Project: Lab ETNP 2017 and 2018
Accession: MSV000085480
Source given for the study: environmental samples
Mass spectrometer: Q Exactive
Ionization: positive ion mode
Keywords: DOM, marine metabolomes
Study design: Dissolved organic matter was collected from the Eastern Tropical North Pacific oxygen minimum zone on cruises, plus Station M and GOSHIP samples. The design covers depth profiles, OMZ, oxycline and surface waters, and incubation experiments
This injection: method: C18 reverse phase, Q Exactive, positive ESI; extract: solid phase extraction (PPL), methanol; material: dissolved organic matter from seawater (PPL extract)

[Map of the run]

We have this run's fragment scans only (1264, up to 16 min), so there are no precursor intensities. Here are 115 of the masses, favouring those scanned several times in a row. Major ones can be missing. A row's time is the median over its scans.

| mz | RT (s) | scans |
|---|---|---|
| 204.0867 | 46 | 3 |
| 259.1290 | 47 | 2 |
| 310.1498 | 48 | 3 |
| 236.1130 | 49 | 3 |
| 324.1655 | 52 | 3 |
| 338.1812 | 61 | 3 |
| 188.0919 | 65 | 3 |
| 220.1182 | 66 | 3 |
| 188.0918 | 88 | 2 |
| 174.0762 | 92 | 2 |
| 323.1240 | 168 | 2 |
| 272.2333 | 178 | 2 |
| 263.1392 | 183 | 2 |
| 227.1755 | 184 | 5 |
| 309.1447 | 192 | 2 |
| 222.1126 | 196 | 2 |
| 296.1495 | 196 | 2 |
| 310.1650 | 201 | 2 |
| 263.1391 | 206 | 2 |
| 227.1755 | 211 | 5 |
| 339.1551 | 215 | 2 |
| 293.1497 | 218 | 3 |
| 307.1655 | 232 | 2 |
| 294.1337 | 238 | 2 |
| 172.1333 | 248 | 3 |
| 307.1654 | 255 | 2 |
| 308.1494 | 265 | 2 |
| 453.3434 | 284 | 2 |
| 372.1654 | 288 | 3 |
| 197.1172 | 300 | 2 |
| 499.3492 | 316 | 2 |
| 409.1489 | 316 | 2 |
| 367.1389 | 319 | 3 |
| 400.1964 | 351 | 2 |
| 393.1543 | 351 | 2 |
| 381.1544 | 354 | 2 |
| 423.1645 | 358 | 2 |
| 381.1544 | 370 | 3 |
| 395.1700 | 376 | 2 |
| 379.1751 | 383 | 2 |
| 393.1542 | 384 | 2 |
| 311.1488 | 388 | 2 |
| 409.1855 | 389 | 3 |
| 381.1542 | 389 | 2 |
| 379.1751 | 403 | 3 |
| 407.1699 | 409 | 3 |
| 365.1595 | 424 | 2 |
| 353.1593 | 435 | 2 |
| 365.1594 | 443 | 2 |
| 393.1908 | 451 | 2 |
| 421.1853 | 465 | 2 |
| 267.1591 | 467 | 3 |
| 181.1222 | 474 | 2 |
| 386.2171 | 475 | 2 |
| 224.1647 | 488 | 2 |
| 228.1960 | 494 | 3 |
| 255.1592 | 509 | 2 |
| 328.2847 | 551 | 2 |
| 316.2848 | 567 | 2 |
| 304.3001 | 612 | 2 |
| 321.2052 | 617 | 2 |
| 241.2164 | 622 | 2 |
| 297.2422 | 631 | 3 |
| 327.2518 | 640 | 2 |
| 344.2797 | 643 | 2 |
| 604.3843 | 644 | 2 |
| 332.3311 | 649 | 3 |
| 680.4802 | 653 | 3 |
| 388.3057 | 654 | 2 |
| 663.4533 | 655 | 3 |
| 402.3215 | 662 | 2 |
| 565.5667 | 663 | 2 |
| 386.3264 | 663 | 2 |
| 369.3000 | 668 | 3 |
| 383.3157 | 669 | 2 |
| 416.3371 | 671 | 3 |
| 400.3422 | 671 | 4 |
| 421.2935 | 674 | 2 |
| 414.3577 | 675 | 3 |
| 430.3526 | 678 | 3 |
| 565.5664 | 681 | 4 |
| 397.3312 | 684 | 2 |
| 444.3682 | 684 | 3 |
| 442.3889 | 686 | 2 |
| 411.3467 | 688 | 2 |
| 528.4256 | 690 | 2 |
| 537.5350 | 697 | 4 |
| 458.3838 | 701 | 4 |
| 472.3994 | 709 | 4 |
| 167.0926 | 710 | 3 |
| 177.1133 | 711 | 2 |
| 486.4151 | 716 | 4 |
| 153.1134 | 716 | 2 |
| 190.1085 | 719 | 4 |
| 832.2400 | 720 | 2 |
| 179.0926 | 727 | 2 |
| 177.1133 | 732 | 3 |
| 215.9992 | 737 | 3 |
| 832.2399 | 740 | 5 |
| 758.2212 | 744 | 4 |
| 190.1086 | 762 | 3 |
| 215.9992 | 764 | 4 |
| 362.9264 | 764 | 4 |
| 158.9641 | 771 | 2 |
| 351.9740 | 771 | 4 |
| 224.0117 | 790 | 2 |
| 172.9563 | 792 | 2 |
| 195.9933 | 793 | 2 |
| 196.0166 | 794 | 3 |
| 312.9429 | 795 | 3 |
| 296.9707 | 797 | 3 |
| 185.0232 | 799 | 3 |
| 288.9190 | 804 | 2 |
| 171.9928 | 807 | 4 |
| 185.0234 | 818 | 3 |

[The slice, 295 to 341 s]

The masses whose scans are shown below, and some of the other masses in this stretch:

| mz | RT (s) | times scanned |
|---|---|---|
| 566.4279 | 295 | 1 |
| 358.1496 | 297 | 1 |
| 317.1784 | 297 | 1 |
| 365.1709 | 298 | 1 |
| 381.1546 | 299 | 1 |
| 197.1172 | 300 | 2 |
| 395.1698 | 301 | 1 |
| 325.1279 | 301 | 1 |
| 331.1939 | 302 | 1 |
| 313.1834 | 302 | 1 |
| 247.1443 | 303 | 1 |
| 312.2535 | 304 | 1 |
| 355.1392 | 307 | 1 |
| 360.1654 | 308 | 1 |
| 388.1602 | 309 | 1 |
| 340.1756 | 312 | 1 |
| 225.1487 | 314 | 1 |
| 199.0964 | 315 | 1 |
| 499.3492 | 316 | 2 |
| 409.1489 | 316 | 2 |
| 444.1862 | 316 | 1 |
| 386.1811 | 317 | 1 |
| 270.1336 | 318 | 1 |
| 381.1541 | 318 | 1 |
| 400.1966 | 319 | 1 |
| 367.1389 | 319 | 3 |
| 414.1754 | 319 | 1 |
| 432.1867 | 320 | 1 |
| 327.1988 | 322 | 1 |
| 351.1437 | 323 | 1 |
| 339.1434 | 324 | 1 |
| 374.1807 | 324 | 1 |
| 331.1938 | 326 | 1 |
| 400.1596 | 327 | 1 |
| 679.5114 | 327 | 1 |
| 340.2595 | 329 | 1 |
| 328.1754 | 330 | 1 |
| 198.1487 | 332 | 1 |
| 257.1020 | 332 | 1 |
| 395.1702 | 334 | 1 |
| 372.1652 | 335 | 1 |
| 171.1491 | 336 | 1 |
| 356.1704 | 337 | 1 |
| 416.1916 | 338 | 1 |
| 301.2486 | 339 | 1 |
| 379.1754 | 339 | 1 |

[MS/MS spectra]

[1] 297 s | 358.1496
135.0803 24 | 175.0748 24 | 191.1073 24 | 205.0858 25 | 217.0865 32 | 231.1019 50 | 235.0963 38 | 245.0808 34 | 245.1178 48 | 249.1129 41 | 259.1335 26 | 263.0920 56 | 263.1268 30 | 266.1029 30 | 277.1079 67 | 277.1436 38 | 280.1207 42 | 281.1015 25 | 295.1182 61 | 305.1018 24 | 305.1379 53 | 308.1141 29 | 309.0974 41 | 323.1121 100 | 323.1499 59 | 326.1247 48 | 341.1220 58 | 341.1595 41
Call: Ion formula C16H24NO8+; adduct and structure open. (p = 1.00).
Peak formulas, by exact mass:
  135.0803: C9H11O+
  175.0748: C11H11O2+ (C5H13NO6 lost)
  191.1073: C12H15O2+ (C4H9NO6 lost)
  205.0858: C12H13O3+ (C4H11NO5 lost)
  217.0865: C13H13O3+
  231.1019: C14H15O3+
  235.0963: C13H15O4+ (C3H9NO4 lost)
  245.0808: C14H13O4+
  245.1178: C15H17O3+
  249.1129: C14H17O4+ (C2H7NO4 lost)
  263.0920: C14H15O5+
  266.1029: C13H16NO5+ (C3H8O3 lost)
  277.1079: C15H17O5+
  281.1015: C14H17O6+ (C2H7NO2 lost)
  295.1182: C15H19O6+ (CH5NO2 lost)
  305.1018: C16H17O6+ (2 H2O + NH3 lost)
  308.1141: C15H18NO6+
  309.0974: C15H17O7+
  323.1121: C16H19O7+ (H2O + NH3 lost)
  326.1247: C15H20NO7+ (CH4O lost)
  341.1220: C16H21O8+ (NH3 lost)

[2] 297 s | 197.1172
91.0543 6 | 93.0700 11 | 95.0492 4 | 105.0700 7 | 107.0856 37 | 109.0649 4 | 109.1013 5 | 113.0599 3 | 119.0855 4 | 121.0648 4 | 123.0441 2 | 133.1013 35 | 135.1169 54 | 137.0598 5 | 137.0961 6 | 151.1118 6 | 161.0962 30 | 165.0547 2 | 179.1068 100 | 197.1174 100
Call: [M+H]+, C11H16O3, OC1CC(C)(C)C2=CC(=O)OC2(C)C1, Loliolide [level 2].
Peak formulas, by exact mass:
  91.0543: C7H7+ (C4H10O3 lost)
  93.0700: C7H9+ (C4H8O3 lost)
  95.0492: C6H7O+ (C5H10O2 lost)
  105.0700: C8H9+ (C3H8O3 lost)
  107.0856: C8H11+ (C3H6O3 lost)
  109.0649: C7H9O+ (C4H8O2 lost)
  109.1013: C8H13+ (C3H4O3 lost)
  113.0599: C6H9O2+ (C5H8O lost)
  119.0855: C9H11+ (C2H6O3 lost)
  121.0648: C8H9O+ (C3H8O2 lost)
  123.0441: C7H7O2+ (C4H10O lost)
  133.1013: C10H13+ (CH2O2 + H2O lost)
  135.1169: C10H15+ (CH2O3 lost)
  137.0598: C8H9O2+ (C3H8O lost)
  137.0961: C9H13O+ (C2H4O2 lost)
  151.1118: C10H15O+ (CH2O2 lost)
  161.0962: C11H13O+ (2 H2O lost)
  179.1068: C11H15O2+ (H2O lost)
  197.1174: C11H17O3+ (precursor)

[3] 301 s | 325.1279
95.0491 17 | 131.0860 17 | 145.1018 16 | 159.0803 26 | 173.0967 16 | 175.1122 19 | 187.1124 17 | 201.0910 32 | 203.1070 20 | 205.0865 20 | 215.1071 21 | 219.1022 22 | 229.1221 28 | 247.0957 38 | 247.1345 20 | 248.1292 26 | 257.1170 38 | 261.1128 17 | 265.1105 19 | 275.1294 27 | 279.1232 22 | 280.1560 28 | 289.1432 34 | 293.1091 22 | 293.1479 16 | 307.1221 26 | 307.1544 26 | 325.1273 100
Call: Ion formula C16H21O7+; adduct and structure open. (p = 0.98).
Peak formulas, by exact mass:
  95.0491: C6H7O+
  131.0860: C10H11+ (C6H10O7 lost)
  145.1018: C11H13+ (C5H8O7 lost)
  159.0803: C11H11O+ (C5H10O6 lost)
  173.0967: C12H13O+ (C4H8O6 lost)
  175.1122: C12H15O+ (C4H6O6 lost)
  187.1124: C13H15O+ (C3H6O6 lost)
  201.0910: C13H13O2+ (C3H8O5 lost)
  203.1070: C13H15O2+ (C3H6O5 lost)
  205.0865: C12H13O3+ (C4H8O4 lost)
  215.1071: C14H15O2+ (C2H6O5 lost)
  219.1022: C13H15O3+ (C3H6O4 lost)
  229.1221: C15H17O2+ (CH4O5 lost)
  247.0957: C14H15O4+ (C2H6O3 lost)
  261.1128: C15H17O4+ (CH2O2 + H2O lost)
  279.1232: C15H19O5+ (CH2O2 lost)
  325.1273: C16H21O7+ (precursor)

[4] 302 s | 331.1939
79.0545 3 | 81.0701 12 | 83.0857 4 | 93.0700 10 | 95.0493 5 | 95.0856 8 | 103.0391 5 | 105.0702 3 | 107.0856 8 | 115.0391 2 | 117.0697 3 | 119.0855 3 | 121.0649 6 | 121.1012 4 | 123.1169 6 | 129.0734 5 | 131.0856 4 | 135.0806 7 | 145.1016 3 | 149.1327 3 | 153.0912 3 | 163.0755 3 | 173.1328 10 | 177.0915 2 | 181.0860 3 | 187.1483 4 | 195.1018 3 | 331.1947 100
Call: Formula candidates: C17H31O4S+ 0.70. Top candidate: [M+H]+ of C17H30O4S. Assuming C17H31O4S+: assigned ions: 195.1018 C11H15O3+, 187.1483 C14H19+, 181.0860 C10H13O3+, 177.0915 C11H13O2+, 173.1328 C13H17+, 163.0755 C10H11O2+, 153.0912 C9H13O2+, 149.1327 C11H17+, 145.1016 C11H13+, 135.0806 C9H11O+, 131.0856 C10H11+, 129.0734 C7H13S+, 123.1169 C9H15+, 121.1012 C9H13+, 121.0649 C8H9O+, 119.0855 C9H11+, 117.0697 C9H9+, 115.0391 C5H7O3+, 107.0856 C8H11+, 105.0702 C8H9+, 103.0391 C4H7O3+, 95.0856 C7H11+, 95.0493 C6H7O+, 93.0700 C7H9+, 83.0857 C6H11+, 81.0701 C6H9+, 79.0545 C6H7+. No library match.

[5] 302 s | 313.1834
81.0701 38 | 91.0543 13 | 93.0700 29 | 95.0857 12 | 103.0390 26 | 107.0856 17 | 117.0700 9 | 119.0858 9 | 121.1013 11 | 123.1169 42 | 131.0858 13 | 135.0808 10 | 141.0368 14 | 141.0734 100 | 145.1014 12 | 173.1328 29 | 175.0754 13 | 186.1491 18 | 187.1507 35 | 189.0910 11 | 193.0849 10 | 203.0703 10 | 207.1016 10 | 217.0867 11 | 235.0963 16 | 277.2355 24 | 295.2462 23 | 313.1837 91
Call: By mass alone: 135.0808 C9H11O+, 123.1169 C9H15+, 121.1013 C9H13+, 119.0858 C9H11+, 107.0856 C8H11+, 103.0390 C4H7O3+, 95.0857 C7H11+, 93.0700 C7H9+, 91.0543 C7H7+, 81.0701 C6H9+. Formula candidates: C17H29O3S+ 0.19. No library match.

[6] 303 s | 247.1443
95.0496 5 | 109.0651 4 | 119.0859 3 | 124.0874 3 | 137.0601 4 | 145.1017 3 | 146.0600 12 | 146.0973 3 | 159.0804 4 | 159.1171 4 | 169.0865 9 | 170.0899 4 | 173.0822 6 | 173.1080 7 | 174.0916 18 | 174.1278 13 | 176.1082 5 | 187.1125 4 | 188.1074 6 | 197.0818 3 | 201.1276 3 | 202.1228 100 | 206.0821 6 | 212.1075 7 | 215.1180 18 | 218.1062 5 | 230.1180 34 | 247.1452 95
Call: Ion formula C14H19N2O2+; adduct and structure open. (p = 1.00).
Peak formulas, by exact mass:
  95.0496: C6H7O+ (C8H12N2O lost)
  137.0601: C8H9O2+ (C6H10N2 lost)
  146.0600: C9H8NO+ (C5H11NO lost)
  159.1171: C12H15+ (C2H4N2O2 lost)
  173.1080: C11H13N2+ (C3H6O2 lost)
  174.0916: C11H12NO+ (C3H7NO lost)
  174.1278: C12H16N+ (C2H3NO2 lost)
  187.1125: C13H15O+ (CH4N2O lost)
  188.1074: C12H14NO+ (C2H5NO lost)
  202.1228: C13H16NO+ (CH3NO lost)
  212.1075: C14H14NO+ (H2O + NH3 lost)
  215.1180: C13H15N2O+ (CH4O lost)
  230.1180: C14H16NO2+ (NH3 lost)
  247.1452: C14H19N2O2+ (precursor)

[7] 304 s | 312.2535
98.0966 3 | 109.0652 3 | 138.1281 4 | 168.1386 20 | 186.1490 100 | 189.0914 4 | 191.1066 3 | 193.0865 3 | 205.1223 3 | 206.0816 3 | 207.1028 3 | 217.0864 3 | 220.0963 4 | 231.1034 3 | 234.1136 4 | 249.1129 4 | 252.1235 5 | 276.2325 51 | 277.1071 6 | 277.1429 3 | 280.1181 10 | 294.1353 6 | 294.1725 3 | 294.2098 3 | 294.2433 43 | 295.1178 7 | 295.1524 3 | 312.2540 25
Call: C18H34NO3+; most likely C18H33NO3 as [M+H]+. No structure assigned. This scan alone may not settle the call. (p = 0.72).
Peak formulas, by exact mass:
  138.1281: C9H16N+ (C9H18O3 lost)
  168.1386: C10H18NO+ (C8H16O2 lost)
  186.1490: C10H20NO2+ (C8H14O lost)
  276.2325: C18H30NO+ (2 H2O lost)
  294.2433: C18H32NO2+ (H2O lost)
  312.2540: C18H34NO3+ (precursor)

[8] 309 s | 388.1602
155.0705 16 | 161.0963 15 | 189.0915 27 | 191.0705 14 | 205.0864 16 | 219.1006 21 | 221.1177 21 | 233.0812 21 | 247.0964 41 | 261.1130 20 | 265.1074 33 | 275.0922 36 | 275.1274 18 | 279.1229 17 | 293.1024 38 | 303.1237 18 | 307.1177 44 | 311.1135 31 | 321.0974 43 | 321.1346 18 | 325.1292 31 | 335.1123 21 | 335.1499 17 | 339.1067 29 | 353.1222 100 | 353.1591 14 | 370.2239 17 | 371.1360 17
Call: C17H26NO9+; most likely C17H22O9 as [M+NH4]+. No structure assigned. (p = 0.96).
Peak formulas, by exact mass:
  155.0705: C8H11O3+
  161.0963: C11H13O+
  189.0915: C12H13O2+ (C5H13NO7 lost)
  191.0705: C11H11O3+ (C6H15NO6 lost)
  205.0864: C12H13O3+ (C5H13NO6 lost)
  221.1177: C13H17O3+ (C4H9NO6 lost)
  247.0964: C14H15O4+
  261.1130: C15H17O4+
  265.1074: C14H17O5+ (C3H9NO4 lost)
  275.0922: C15H15O5+
  275.1274: C16H19O4+
  279.1229: C15H19O5+ (C2H7NO4 lost)
  293.1024: C15H17O6+
  307.1177: C16H19O6+
  311.1135: C15H19O7+ (C2H7NO2 lost)
  321.0974: C16H17O7+
  325.1292: C16H21O7+ (CH5NO2 lost)
  335.1123: C17H19O7+ (2 H2O + NH3 lost)
  339.1067: C16H19O8+
  353.1222: C17H21O8+ (H2O + NH3 lost)

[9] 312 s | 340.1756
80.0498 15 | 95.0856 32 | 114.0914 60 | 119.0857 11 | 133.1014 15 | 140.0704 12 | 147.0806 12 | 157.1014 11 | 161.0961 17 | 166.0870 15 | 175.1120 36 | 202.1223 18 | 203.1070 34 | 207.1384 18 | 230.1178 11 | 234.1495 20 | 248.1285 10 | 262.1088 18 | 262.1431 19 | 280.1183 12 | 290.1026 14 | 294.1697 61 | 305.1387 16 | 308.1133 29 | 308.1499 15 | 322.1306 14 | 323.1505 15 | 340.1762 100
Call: Ion formula C17H26NO6+; adduct and structure open. (p = 1.00).
Peak formulas, by exact mass:
  80.0498: C5H6N+
  95.0856: C7H11+
  114.0914: C6H12NO+
  119.0857: C9H11+
  133.1014: C10H13+
  140.0704: C7H10NO2+
  147.0806: C10H11O+ (C7H15NO5 lost)
  157.1014: C12H13+ (C5H13NO6 lost)
  161.0961: C11H13O+ (C6H13NO5 lost)
  166.0870: C9H12NO2+ (C8H14O4 lost)
  175.1120: C12H15O+ (C5H11NO5 lost)
  202.1223: C13H16NO+ (C4H10O5 lost)
  203.1070: C13H15O2+ (C4H11NO4 lost)
  207.1384: C13H19O2+ (C4H7NO4 lost)
  230.1178: C14H16NO2+
  234.1495: C14H20NO2+ (C3H6O4 lost)
  248.1285: C14H18NO3+ (C3H8O3 lost)
  262.1431: C15H20NO3+ (C2H6O3 lost)
  280.1183: C14H18NO5+ (C3H8O lost)
  294.1697: C16H24NO4+ (CH2O2 lost)
  305.1387: C17H21O5+ (H2O + NH3 lost)
  308.1499: C16H22NO5+ (CH4O lost)
  340.1762: C17H26NO6+ (precursor)

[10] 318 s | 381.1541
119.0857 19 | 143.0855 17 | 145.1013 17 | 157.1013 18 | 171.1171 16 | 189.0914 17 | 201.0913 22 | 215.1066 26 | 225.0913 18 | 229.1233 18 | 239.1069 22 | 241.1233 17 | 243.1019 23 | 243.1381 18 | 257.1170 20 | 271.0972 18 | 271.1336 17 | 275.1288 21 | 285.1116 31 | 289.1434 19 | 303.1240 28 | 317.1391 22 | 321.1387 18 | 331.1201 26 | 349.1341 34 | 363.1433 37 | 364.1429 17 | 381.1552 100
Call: C19H25O8+; most likely C19H24O8 as [M+H]+. No structure assigned. (p = 0.89).
Peak formulas, by exact mass:
  119.0857: C9H11+
  143.0855: C11H11+
  145.1013: C11H13+
  157.1013: C12H13+
  171.1171: C13H15+
  189.0914: C12H13O2+ (C7H12O6 lost)
  201.0913: C13H13O2+ (C6H12O6 lost)
  215.1066: C14H15O2+ (C5H10O6 lost)
  229.1233: C15H17O2+ (C4H8O6 lost)
  239.1069: C16H15O2+
  241.1233: C16H17O2+ (C3H8O6 lost)
  243.1019: C15H15O3+ (C4H10O5 lost)
  243.1381: C16H19O2+ (C3H6O6 lost)
  257.1170: C16H17O3+ (C3H8O5 lost)
  271.0972: C16H15O4+
  271.1336: C17H19O3+ (C2H6O5 lost)
  275.1288: C16H19O4+ (C3H6O4 lost)
  285.1116: C17H17O4+
  289.1434: C17H21O4+ (C2H4O4 lost)
  303.1240: C17H19O5+ (C2H6O3 lost)
  317.1391: C18H21O5+ (CH2O2 + H2O lost)
  363.1433: C19H23O7+ (H2O lost)
  381.1552: C19H25O8+ (precursor)

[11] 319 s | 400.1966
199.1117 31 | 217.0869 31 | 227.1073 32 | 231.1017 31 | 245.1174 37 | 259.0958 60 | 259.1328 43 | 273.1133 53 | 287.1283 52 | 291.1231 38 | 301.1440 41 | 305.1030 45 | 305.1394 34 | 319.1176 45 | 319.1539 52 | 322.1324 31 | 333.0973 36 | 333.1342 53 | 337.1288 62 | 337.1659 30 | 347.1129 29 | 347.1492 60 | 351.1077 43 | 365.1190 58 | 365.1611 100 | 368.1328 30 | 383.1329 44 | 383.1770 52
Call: Ion formula C19H30NO8+; adduct and structure open. (p = 0.99).
Peak formulas, by exact mass:
  199.1117: C14H15O+
  217.0869: C13H13O3+
  259.1328: C16H19O3+
  273.1133: C16H17O4+
  287.1283: C17H19O4+
  291.1231: C16H19O5+
  301.1440: C18H21O4+
  305.1030: C16H17O6+
  305.1394: C17H21O5+
  319.1176: C17H19O6+
  319.1539: C18H23O5+
  333.1342: C18H21O6+
  337.1288: C17H21O7+
  337.1659: C18H25O6+ (CH5NO2 lost)
  347.1492: C19H23O6+ (2 H2O + NH3 lost)

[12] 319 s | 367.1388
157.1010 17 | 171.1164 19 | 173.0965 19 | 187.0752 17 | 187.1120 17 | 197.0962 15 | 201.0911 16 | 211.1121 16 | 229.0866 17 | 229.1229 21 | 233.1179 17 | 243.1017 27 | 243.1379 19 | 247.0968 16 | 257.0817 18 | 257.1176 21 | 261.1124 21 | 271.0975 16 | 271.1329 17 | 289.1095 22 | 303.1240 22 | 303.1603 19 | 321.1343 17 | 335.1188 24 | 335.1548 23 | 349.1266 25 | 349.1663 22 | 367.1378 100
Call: C18H23O8+; most likely C18H22O8 as [M+H]+. No structure assigned. (p = 0.84).
Peak formulas, by exact mass:
  157.1010: C12H13+
  171.1164: C13H15+ (C5H8O8 lost)
  173.0965: C12H13O+ (C6H10O7 lost)
  187.0752: C12H11O2+ (C6H12O6 lost)
  187.1120: C13H15O+ (C5H8O7 lost)
  197.0962: C14H13O+ (C4H10O7 lost)
  201.0911: C13H13O2+ (C5H10O6 lost)
  211.1121: C15H15O+ (C3H8O7 lost)
  229.0866: C14H13O3+ (C4H10O5 lost)
  229.1229: C15H17O2+ (C3H6O6 lost)
  233.1179: C14H17O3+ (C4H6O5 lost)
  243.1017: C15H15O3+ (C3H8O5 lost)
  243.1379: C16H19O2+ (C2H4O6 lost)
  247.0968: C14H15O4+ (C4H8O4 lost)
  257.0817: C15H13O4+
  257.1176: C16H17O3+ (C2H6O5 lost)
  261.1124: C15H17O4+ (C3H6O4 lost)
  271.0975: C16H15O4+
  271.1329: C17H19O3+ (CH4O5 lost)
  303.1240: C17H19O5+ (CH2O2 + H2O lost)
  321.1343: C17H21O6+ (CH2O2 lost)
  367.1378: C18H23O8+ (precursor)

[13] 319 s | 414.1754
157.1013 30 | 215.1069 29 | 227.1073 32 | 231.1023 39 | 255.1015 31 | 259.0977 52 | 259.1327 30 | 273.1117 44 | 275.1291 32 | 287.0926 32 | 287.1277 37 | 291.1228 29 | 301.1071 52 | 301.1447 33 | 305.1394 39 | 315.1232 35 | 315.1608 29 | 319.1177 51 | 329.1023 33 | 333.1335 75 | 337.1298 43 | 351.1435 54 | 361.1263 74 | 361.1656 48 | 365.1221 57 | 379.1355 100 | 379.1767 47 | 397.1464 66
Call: C19H28NO9+; most likely C19H24O9 as [M+NH4]+. No structure assigned. (p = 0.97).
Peak formulas, by exact mass:
  157.1013: C12H13+
  215.1069: C14H15O2+ (C5H13NO7 lost)
  227.1073: C15H15O2+
  231.1023: C14H15O3+ (C5H13NO6 lost)
  255.1015: C16H15O3+
  259.1327: C16H19O3+ (C3H9NO6 lost)
  273.1117: C16H17O4+
  287.0926: C16H15O5+
  287.1277: C17H19O4+
  291.1228: C16H19O5+ (C3H9NO4 lost)
  301.1071: C17H17O5+
  301.1447: C18H21O4+
  305.1394: C17H21O5+ (C2H7NO4 lost)
  315.1232: C18H19O5+
  319.1177: C17H19O6+
  329.1023: C18H17O6+
  333.1335: C18H21O6+
  351.1435: C18H23O7+ (CH5NO2 lost)
  365.1221: C18H21O8+

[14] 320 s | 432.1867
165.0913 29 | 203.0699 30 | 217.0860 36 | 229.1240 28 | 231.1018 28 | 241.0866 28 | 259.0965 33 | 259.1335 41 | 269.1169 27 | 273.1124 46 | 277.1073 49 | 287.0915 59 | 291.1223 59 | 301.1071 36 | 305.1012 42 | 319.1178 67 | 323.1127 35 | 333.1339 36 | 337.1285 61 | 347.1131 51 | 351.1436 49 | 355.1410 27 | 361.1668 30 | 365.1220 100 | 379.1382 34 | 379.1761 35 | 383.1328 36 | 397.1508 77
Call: Likely metal adduct ion. (p = 0.57)

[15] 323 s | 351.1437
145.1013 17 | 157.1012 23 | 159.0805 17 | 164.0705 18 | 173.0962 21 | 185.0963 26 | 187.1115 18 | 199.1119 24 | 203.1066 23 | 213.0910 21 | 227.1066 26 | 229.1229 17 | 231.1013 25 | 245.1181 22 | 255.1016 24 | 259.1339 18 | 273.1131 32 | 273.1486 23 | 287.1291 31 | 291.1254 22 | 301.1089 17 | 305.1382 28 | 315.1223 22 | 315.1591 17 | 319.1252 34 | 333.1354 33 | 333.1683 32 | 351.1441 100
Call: Best ion formula, uncertain: C18H23O7+. (p = 0.87).
Peak formulas, by exact mass:
  145.1013: C11H13+
  157.1012: C12H13+ (C6H10O7 lost)
  159.0805: C11H11O+ (C7H12O6 lost)
  173.0962: C12H13O+ (C6H10O6 lost)
  185.0963: C13H13O+ (C5H10O6 lost)
  187.1115: C13H15O+ (C5H8O6 lost)
  199.1119: C14H15O+ (C4H8O6 lost)
  203.1066: C13H15O2+ (C5H8O5 lost)
  213.0910: C14H13O2+ (C4H10O5 lost)
  227.1066: C15H15O2+ (C3H8O5 lost)
  229.1229: C15H17O2+ (C3H6O5 lost)
  231.1013: C14H15O3+ (C4H8O4 lost)
  245.1181: C15H17O3+ (C3H6O4 lost)
  255.1016: C16H15O3+
  259.1339: C16H19O3+ (C2H4O4 lost)
  273.1131: C16H17O4+ (C2H6O3 lost)
  273.1486: C17H21O3+ (CH2O4 lost)
  305.1382: C17H21O5+ (CH2O2 lost)
  315.1223: C18H19O5+ (2 H2O lost)
  351.1441: C18H23O7+ (precursor)

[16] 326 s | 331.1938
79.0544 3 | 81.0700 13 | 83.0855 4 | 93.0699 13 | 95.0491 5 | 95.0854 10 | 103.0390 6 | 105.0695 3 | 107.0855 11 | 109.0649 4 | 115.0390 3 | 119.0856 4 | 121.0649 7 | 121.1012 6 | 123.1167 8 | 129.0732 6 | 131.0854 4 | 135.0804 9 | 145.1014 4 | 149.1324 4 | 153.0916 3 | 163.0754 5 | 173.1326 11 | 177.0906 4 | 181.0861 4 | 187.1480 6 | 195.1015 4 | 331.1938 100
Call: Formula candidates: C17H31O4S+ 0.54. Top candidate: [M+H]+ of C17H30O4S. Assuming C17H31O4S+: fragments: 195.1015 C11H15O3+, 187.1480 C14H19+, 181.0861 C10H13O3+, 177.0906 C11H13O2+, 173.1326 C13H17+, 163.0754 C10H11O2+, 153.0916 C9H13O2+, 149.1324 C11H17+, 145.1014 C11H13+, 135.0804 C9H11O+, 131.0854 C10H11+, 129.0732 C7H13S+, 123.1167 C9H15+, 121.1012 C9H13+, 121.0649 C8H9O+, 119.0856 C9H11+, 115.0390 C5H7O3+, 109.0649 C7H9O+, 107.0855 C8H11+, 105.0695 C8H9+, 103.0390 C4H7O3+, 95.0854 C7H11+, 95.0491 C6H7O+, 93.0699 C7H9+, 83.0855 C6H11+, 81.0700 C6H9+, 79.0544 C6H7+. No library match.

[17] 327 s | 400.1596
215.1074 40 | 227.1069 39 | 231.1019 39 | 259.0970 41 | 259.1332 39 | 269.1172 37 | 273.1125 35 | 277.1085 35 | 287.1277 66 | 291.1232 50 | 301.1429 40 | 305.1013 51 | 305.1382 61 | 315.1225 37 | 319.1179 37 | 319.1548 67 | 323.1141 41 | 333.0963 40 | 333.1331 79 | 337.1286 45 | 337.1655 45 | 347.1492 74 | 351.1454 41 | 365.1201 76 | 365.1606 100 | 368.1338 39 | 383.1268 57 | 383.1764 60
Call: Ion formula C18H26NO9+; adduct and structure open. (p = 1.00).
Peak formulas, by exact mass:
  215.1074: C14H15O2+ (C4H11NO7 lost)
  227.1069: C15H15O2+
  231.1019: C14H15O3+ (C4H11NO6 lost)
  259.0970: C15H15O4+
  259.1332: C16H19O3+ (C2H7NO6 lost)
  269.1172: C17H17O3+
  273.1125: C16H17O4+
  287.1277: C17H19O4+
  291.1232: C16H19O5+ (C2H7NO4 lost)
  305.1013: C16H17O6+
  305.1382: C17H21O5+ (CH5NO4 lost)
  319.1179: C17H19O6+
  333.0963: C17H17O7+
  337.1286: C17H21O7+ (CH5NO2 lost)
  368.1338: C17H22NO8+ (CH4O lost)

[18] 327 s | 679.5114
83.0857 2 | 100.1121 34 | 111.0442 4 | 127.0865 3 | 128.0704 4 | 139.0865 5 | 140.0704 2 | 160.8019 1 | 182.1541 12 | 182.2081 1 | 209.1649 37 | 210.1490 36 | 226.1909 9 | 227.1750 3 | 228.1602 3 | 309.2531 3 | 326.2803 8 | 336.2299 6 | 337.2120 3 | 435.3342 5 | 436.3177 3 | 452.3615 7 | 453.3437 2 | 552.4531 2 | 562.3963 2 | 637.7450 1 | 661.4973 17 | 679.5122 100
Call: Tentatively O=C1CCCCC(=O)NCCCCCCNC(=O)CCCCC(=O)NCCCCCCNC(=O)CCCCC(=O)NCCCCCCN1 or a related isomer (C36H66N6O6, [M+H]+). (p = 0.51).
Ranked candidates for C36H66N6O6 [M+H]+:
  O=C1CCCCC(=O)NCCCCCCNC(=O)CCCCC(=O)NCCCCCCNC(=O)CCCCC(=O)NCCCCCCN1: 0.35
  something else: 0.65
Peak formulas, by exact mass:
  83.0857: C6H11+
  100.1121: C6H14N+
  111.0442: C6H7O2+
  127.0865: C6H11N2O+
  128.0704: C6H10NO2+
  139.0865: C7H11N2O+
  140.0704: C7H10NO2+
  182.1541: C11H20NO+
  209.1649: C12H21N2O+
  210.1490: C12H20NO2+
  226.1909: C12H24N3O+
  227.1750: C12H23N2O2+
  228.1602: C12H22NO3+
  309.2531: C18H33N2O2+
  326.2803: C18H36N3O2+
  337.2120: C18H29N2O4+
  435.3342: C24H43N4O3+
  436.3177: C24H42N3O4+
  453.3437: C24H45N4O4+
  552.4531: C35H58N3O2+
  562.3963: C30H52N5O5+ (C6H15NO lost)
  679.5122: C36H67N6O6+ (precursor)

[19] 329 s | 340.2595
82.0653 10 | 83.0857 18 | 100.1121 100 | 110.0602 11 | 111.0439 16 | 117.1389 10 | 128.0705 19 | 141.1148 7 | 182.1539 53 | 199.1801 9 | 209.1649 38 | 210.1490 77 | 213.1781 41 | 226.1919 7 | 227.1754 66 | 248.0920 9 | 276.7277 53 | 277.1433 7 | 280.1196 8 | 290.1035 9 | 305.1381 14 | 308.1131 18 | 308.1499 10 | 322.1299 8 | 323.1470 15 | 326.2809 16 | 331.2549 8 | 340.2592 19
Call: Best ion formula, uncertain: C18H34N3O3+. (p = 0.50).
Peak formulas, by exact mass:
  82.0653: C5H8N+
  83.0857: C6H11+
  100.1121: C6H14N+
  110.0602: C6H8NO+
  111.0439: C6H7O2+
  117.1389: C6H17N2+
  128.0705: C6H10NO2+
  182.1539: C11H20NO+ (C7H14N2O2 lost)
  199.1801: C11H23N2O+ (C7H11NO2 lost)
  209.1649: C12H21N2O+ (C6H13NO2 lost)
  210.1490: C12H20NO2+ (C6H14N2O lost)
  226.1919: C12H24N3O+ (C6H10O2 lost)
  227.1754: C12H23N2O2+ (C6H11NO lost)
  340.2592: C18H34N3O3+ (precursor)

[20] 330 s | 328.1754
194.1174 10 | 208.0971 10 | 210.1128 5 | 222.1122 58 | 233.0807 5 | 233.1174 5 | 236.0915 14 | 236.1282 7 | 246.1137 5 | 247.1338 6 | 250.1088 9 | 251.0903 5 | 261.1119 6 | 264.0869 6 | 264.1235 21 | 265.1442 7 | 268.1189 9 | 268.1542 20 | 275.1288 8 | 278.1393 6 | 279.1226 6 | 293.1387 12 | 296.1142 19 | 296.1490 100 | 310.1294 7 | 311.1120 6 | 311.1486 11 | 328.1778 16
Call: C16H26NO6+; most likely C16H25NO6 as [M+H]+. No structure assigned. (p = 0.88).
Peak formulas, by exact mass:
  194.1174: C11H16NO2+ (C5H10O4 lost)
  208.0971: C11H14NO3+ (C5H12O3 lost)
  210.1128: C11H16NO3+ (C5H10O3 lost)
  222.1122: C12H16NO3+ (C4H10O3 lost)
  233.0807: C13H13O4+
  233.1174: C14H17O3+
  236.1282: C13H18NO3+ (C3H8O3 lost)
  247.1338: C15H19O3+
  261.1119: C15H17O4+
  264.1235: C14H18NO4+
  265.1442: C15H21O4+ (CH5NO2 lost)
  268.1189: C13H18NO5+ (C3H8O lost)
  268.1542: C14H22NO4+ (C2H4O2 lost)
  275.1288: C16H19O4+ (2 H2O + NH3 lost)
  278.1393: C15H20NO4+
  279.1226: C15H19O5+
  293.1387: C16H21O5+ (H2O + NH3 lost)
  296.1490: C15H22NO5+ (CH4O lost)
  311.1486: C16H23O6+ (NH3 lost)
  328.1778: C16H26NO6+ (precursor)

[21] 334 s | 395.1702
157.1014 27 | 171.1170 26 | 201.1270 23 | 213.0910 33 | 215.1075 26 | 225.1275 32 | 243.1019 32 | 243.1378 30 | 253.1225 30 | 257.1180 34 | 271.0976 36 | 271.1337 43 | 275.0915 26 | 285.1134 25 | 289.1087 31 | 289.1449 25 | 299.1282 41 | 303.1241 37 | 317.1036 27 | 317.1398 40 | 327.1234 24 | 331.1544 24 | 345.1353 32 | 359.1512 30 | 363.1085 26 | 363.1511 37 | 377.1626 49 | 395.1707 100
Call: C20H27O8+; most likely C20H26O8 as [M+H]+. No structure assigned. (p = 0.93).
Peak formulas, by exact mass:
  157.1014: C12H13+
  171.1170: C13H15+
  201.1270: C14H17O+ (C6H10O7 lost)
  213.0910: C14H13O2+ (C6H14O6 lost)
  215.1075: C14H15O2+ (C6H12O6 lost)
  225.1275: C16H17O+ (C4H10O7 lost)
  243.1019: C15H15O3+ (C5H12O5 lost)
  243.1378: C16H19O2+ (C4H8O6 lost)
  253.1225: C17H17O2+
  257.1180: C16H17O3+ (C4H10O5 lost)
  271.1337: C17H19O3+ (C3H8O5 lost)
  275.0915: C15H15O5+ (C5H12O3 lost)
  285.1134: C17H17O4+
  299.1282: C18H19O4+
  327.1234: C19H19O5+
  331.1544: C19H23O5+ (CH2O2 + H2O lost)
  395.1707: C20H27O8+ (precursor)

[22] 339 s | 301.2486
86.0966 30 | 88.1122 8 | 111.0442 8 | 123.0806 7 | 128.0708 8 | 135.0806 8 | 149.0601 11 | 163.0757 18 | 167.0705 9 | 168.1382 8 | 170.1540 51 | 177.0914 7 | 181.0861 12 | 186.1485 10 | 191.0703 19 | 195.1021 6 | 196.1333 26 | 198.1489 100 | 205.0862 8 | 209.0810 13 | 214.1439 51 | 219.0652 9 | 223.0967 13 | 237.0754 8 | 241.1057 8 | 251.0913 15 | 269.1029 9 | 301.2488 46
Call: C16H33N2O3+; most likely C16H32N2O3 as [M+H]+. No structure assigned. This scan alone may not settle the call. (p = 0.92).
Ranked candidates for C16H32N2O3 [M+H]+:
  CCCCCNC(=O)CCCCC(=O)NCCCCCO (in silico): 0.16
  something else: 0.84
Peak formulas, by exact mass:
  86.0966: C5H12N+
  88.1122: C5H14N+
  111.0442: C6H7O2+
  123.0806: C8H11O+
  128.0708: C6H10NO2+ (C10H23NO lost)
  135.0806: C9H11O+
  149.0601: C9H9O2+
  163.0757: C10H11O2+
  168.1382: C10H18NO+ (C6H15NO2 lost)
  170.1540: C10H20NO+ (C6H13NO2 lost)
  186.1485: C10H20NO2+ (C6H13NO lost)
  198.1489: C11H20NO2+ (C5H13NO lost)
  214.1439: C11H20NO3+ (C5H13N lost)
  301.2488: C16H33N2O3+ (precursor)

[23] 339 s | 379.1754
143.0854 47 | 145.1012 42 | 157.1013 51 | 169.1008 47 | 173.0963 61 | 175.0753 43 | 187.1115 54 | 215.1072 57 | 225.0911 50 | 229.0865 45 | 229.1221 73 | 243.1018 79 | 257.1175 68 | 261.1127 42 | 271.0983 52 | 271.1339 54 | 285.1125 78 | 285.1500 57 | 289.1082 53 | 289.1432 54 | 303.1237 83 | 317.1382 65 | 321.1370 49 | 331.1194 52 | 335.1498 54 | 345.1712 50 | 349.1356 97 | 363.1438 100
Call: C20H27O7+; most likely C20H26O7 as [M+H]+. No structure assigned. (p = 0.84).
Peak formulas, by exact mass:
  143.0854: C11H11+
  145.1012: C11H13+
  157.1013: C12H13+
  169.1008: C13H13+
  173.0963: C12H13O+
  175.0753: C11H11O2+
  187.1115: C13H15O+ (C7H12O6 lost)
  215.1072: C14H15O2+ (C6H12O5 lost)
  229.0865: C14H13O3+ (C6H14O4 lost)
  229.1221: C15H17O2+ (C5H10O5 lost)
  243.1018: C15H15O3+ (C5H12O4 lost)
  257.1175: C16H17O3+ (C4H10O4 lost)
  261.1127: C15H17O4+ (C5H10O3 lost)
  271.1339: C17H19O3+ (C3H8O4 lost)
  285.1125: C17H17O4+
  289.1082: C16H17O5+ (C4H10O2 lost)
  289.1432: C17H21O4+ (C3H6O3 lost)
  303.1237: C17H19O5+ (C3H8O2 lost)
  317.1382: C18H21O5+ (C2H6O2 lost)
  335.1498: C18H23O6+ (C2H4O lost)
  363.1438: C19H23O7+ (CH4 lost)

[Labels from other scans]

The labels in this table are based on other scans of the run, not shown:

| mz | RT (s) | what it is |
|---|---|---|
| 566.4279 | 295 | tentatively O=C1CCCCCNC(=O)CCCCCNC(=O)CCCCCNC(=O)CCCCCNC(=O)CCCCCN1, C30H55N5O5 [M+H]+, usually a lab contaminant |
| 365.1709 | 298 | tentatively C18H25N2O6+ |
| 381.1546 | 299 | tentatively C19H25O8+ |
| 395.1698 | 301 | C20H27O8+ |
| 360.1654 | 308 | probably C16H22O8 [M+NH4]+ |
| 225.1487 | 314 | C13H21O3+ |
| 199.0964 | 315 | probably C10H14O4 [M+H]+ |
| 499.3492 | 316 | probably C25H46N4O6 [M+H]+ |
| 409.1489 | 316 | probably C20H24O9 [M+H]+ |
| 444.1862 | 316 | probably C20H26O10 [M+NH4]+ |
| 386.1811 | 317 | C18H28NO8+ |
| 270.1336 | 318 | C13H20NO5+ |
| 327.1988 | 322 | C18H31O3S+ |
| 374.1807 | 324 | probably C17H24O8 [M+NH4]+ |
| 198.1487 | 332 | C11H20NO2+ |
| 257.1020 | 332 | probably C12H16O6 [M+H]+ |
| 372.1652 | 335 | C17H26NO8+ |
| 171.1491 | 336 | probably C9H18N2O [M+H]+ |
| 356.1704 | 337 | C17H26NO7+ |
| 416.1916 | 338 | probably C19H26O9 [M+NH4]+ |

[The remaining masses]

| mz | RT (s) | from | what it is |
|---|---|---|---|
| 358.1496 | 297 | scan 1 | C16H24NO8+ |
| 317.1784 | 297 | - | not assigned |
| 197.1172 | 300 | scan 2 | putatively Loliolide, C11H16O3 [M+H]+ |
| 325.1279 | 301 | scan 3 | C16H21O7+ |
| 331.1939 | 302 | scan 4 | not assigned |
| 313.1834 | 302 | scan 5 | not assigned |
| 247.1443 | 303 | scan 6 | C14H19N2O2+ |
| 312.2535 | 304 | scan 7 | probably C18H33NO3 [M+H]+ |
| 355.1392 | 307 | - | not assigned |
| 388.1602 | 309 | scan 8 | probably C17H22O9 [M+NH4]+ |
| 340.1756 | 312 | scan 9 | C17H26NO6+ |
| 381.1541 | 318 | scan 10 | probably C19H24O8 [M+H]+ |
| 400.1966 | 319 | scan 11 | C19H30NO8+ |
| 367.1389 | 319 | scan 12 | probably C18H22O8 [M+H]+ |
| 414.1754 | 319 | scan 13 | probably C19H24O9 [M+NH4]+ |
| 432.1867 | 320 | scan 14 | probably a metal adduct ion |
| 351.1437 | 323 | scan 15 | tentatively C18H23O7+ |
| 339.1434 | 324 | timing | probably [M+H-H2O]+ of the molecule that gives 374.1807 (C17H24O8) |
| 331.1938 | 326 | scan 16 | not assigned |
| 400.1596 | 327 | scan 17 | C18H26NO9+ |
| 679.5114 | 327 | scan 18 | tentatively O=C1CCCCC(=O)NCCCCCCNC(=O)CCCCC(=O)NCCCCCCNC(=O)CCCCC(=O)NCCCCCCN1 or an isomer, C36H66N6O6 [M+H]+, usually a lab contaminant |
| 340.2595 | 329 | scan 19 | tentatively C18H34N3O3+ |
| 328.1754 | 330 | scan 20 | probably C16H25NO6 [M+H]+ |
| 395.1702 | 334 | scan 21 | probably C20H26O8 [M+H]+ |
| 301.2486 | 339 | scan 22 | probably C16H32N2O3 [M+H]+ |
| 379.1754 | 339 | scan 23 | probably C20H26O7 [M+H]+ |

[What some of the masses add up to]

- At 324 s, 2 masses probably come from one molecule, C17H24O8: 374.1807 [M+NH4]+ and 339.1434 [M+H-H2O]+.